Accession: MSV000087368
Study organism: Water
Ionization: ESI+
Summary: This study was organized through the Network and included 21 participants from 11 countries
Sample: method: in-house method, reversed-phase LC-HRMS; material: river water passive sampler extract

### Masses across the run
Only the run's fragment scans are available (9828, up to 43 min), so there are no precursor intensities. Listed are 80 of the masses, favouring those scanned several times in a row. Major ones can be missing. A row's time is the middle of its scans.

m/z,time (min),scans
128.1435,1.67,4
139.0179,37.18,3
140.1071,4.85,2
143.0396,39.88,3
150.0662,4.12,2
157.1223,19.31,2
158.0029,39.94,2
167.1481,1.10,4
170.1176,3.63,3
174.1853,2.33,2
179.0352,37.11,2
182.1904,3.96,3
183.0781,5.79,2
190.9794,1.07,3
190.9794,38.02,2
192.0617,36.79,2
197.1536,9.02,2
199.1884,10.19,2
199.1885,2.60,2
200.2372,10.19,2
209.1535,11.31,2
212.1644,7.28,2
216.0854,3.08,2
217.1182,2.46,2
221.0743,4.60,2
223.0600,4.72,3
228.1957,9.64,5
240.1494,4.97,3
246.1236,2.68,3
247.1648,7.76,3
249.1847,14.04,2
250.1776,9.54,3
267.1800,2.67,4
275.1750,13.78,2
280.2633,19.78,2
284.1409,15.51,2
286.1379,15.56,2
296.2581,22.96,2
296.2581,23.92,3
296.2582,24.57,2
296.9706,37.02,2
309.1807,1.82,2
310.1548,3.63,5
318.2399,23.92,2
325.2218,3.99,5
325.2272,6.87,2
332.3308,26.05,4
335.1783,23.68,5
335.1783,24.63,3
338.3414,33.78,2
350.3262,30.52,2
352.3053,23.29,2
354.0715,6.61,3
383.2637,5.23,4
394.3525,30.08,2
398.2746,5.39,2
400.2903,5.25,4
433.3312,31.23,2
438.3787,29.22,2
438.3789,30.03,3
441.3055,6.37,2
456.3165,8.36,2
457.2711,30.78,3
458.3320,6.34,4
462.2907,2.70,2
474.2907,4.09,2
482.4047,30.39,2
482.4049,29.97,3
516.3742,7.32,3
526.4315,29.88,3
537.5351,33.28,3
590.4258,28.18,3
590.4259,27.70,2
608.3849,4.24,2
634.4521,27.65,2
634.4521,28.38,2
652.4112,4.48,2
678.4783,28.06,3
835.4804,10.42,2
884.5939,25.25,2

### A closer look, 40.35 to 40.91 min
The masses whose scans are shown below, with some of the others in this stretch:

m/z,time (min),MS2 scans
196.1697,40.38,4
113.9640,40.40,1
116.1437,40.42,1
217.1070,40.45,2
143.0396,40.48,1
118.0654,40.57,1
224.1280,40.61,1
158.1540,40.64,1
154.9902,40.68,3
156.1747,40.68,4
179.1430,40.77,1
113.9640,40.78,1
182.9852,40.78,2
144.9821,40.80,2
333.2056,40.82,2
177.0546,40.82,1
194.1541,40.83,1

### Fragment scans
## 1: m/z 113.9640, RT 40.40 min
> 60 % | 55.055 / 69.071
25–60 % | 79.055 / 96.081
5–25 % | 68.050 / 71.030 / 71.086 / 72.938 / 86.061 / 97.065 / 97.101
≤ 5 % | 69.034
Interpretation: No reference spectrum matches. Formula: undetermined.

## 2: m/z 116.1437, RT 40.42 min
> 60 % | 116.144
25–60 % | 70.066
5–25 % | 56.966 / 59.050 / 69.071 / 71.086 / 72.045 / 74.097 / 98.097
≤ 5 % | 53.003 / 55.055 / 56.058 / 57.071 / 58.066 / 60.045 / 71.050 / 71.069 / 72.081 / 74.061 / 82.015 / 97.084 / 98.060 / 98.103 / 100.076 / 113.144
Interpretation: Ion formula probably C7H18N+. This spectrum alone may not be enough to confirm it.

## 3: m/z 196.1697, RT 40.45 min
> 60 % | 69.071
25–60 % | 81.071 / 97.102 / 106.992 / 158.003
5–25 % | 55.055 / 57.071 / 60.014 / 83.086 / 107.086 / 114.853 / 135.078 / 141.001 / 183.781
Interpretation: Ion formula probably C12H22NO+.
Peaks: m/z 107.086 C8H11+ (loss of C4H11NO); m/z 97.102 C7H13+ (loss of C5H9NO); m/z 83.086 C6H11+; m/z 81.071 C6H9+; m/z 69.071 C5H9+; m/z 57.071 C4H9+; m/z 55.055 C4H7+

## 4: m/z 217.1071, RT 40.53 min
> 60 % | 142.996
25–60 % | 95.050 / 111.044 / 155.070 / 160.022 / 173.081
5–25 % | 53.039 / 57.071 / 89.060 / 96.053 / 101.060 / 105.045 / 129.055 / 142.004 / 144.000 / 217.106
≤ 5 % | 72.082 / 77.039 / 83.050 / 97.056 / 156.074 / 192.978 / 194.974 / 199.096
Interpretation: Ion formula probably C10H17O5+.
Peaks: m/z 217.106 precursor; m/z 173.081 C8H13O4+ (loss of C2H4O); m/z 155.070 C8H11O3+ (loss of C2H6O2); m/z 129.055 C6H9O3+ (loss of C4H8O2); m/z 111.044 C6H7O2+; m/z 101.060 C5H9O2+; m/z 95.050 C6H7O+; m/z 89.060 C4H9O2+; m/z 83.050 C5H7O+; m/z 57.071 C4H9+; m/z 53.039 C4H5+

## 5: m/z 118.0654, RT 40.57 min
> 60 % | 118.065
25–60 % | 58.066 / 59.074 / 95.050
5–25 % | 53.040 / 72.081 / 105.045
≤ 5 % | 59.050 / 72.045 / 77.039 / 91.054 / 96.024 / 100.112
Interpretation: Ion formula probably C8H8N+. This spectrum alone may not be enough to confirm it.

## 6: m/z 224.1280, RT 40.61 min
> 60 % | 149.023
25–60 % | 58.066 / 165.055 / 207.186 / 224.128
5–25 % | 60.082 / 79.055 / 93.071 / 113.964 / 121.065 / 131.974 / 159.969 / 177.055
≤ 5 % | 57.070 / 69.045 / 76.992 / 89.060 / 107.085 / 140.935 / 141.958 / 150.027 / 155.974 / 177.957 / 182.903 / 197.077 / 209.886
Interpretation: Ion formula probably C12H18NO3+. This spectrum alone may not be enough to confirm it.

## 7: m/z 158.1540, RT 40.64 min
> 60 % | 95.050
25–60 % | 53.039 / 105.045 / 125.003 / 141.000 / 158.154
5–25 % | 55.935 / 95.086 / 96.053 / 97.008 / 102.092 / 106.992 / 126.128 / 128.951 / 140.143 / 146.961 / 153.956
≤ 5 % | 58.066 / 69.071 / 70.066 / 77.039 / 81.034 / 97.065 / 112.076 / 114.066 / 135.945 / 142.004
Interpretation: Ion formula probably C9H20NO+. Some main peaks are unassigned, so the spectrum may be mixed.

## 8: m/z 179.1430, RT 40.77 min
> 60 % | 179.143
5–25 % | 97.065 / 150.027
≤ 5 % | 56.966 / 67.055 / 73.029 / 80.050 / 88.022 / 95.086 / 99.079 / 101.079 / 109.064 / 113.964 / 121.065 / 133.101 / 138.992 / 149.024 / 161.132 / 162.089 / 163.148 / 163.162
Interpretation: Ion C12H19O+, likely [M+H]+ of C12H18O; structure open.

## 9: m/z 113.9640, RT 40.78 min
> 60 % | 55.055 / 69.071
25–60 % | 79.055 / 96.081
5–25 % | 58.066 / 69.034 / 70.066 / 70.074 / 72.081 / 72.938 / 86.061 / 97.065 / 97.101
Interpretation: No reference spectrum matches. Formula: undetermined.

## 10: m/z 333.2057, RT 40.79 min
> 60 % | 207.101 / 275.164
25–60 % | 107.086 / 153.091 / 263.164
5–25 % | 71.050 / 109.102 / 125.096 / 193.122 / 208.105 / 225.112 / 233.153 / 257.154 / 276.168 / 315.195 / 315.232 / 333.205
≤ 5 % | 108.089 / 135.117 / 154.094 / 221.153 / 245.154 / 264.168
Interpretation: [M+H]+ of C20H28O4; a weak lead is Cannabichromanon, CCCCCc1cc(O)c2c(c1)OC(C)(C)C(CCC(C)=O)C2=O or something close to it.
Candidates for C20H28O4 [M+H]+, with the chance of each: Cannabichromanon, CCCCCc1cc(O)c2c(c1)OC(C)(C)C(CCC(C)=O)C2=O (33%); something else (67%)
Peaks: m/z 333.205 precursor; m/z 315.195 C20H27O3+ (loss of H2O); m/z 275.164 C17H23O3+ (loss of C3H6O); m/z 263.164 C16H23O3+ (loss of C4H6O); m/z 257.154 C17H21O2+ (loss of C3H8O2); m/z 233.153 C15H21O2+; m/z 225.112 C12H17O4+; m/z 207.101 C12H15O3+; m/z 193.122 C12H17O2+; m/z 153.091 C9H13O2+; m/z 125.096 C8H13O+; m/z 109.102 C8H13+; m/z 107.086 C8H11+; m/z 71.050 C4H7O+

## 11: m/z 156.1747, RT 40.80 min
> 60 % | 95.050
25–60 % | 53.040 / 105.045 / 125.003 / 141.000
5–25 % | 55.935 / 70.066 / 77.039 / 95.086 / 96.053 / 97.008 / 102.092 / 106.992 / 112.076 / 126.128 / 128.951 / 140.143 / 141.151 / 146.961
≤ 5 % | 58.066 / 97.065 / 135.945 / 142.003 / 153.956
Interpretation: Ion C10H22N+, likely [M+NH4]+ of C10H18; structure open. Some main peaks are unassigned, so the spectrum may be mixed.

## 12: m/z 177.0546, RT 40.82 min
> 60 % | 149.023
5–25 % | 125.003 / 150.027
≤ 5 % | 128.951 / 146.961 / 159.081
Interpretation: Ion formula probably C10H9O3+. May be an in-source fragment.
Peaks: m/z 149.023 C8H5O3+ (loss of C2H4)

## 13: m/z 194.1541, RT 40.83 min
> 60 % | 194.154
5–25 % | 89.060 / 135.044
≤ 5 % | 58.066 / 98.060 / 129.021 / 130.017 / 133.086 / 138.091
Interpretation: Ion formula probably C12H20NO+. This spectrum alone may not be enough to confirm it.

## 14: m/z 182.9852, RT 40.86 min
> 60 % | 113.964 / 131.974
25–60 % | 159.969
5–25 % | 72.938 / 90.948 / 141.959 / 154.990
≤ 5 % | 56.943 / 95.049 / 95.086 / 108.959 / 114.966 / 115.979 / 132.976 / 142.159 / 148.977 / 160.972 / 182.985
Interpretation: Reads as inorganic or metal-containing ion.

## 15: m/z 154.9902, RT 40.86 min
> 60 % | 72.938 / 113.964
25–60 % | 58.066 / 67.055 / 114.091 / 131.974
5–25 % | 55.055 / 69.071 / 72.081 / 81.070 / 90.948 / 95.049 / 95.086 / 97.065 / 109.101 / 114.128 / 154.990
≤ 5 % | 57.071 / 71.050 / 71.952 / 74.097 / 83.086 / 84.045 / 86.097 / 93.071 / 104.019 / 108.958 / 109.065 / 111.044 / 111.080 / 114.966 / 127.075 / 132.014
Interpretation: Probably not a sample metabolite as such: iron adduct ion, FeC4H7N2O+.

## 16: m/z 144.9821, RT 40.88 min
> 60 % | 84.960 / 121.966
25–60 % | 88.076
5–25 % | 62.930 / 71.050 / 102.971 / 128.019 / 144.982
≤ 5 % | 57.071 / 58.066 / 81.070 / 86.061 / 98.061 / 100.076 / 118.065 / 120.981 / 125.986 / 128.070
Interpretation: Probably not a sample metabolite as such: iron adduct ion, FeC3H7NO2+.

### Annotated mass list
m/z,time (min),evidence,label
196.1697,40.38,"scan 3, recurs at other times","tentatively C12H22NO+ (perhaps background, or a peak's tail)"
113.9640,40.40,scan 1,not assigned
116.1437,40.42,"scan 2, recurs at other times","tentatively C7H18N+ (perhaps background, or a peak's tail)"
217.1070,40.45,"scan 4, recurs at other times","tentatively C10H17O5+ (perhaps background, or a peak's tail)"
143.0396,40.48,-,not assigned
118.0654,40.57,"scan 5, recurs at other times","tentatively C8H8N+ (perhaps background, or a peak's tail)"
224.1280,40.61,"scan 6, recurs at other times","tentatively C12H18NO3+ (perhaps background, or a peak's tail)"
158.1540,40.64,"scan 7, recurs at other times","tentatively C9H20NO+ (the spectrum may be mixed) (perhaps background, or a peak's tail)"
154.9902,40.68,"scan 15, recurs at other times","probably an iron adduct ion (perhaps background, or a peak's tail)"
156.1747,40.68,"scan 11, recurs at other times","probably C10H18 [M+NH4]+ (the spectrum may be mixed) (perhaps background, or a peak's tail)"
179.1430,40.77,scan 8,probably C12H18O [M+H]+
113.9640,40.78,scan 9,not assigned
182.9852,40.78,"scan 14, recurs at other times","probably an inorganic or metal-containing ion (perhaps background, or a peak's tail)"
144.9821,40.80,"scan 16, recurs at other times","probably an iron adduct ion (perhaps background, or a peak's tail)"
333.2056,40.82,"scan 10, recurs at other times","tentatively Cannabichromanon or an isomer, C20H28O4 [M+H]+ (perhaps background, or a peak's tail)"
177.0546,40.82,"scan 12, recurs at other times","tentatively C10H9O3+ (perhaps background, or a peak's tail)"
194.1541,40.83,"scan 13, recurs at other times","tentatively C12H20NO+ (perhaps background, or a peak's tail)"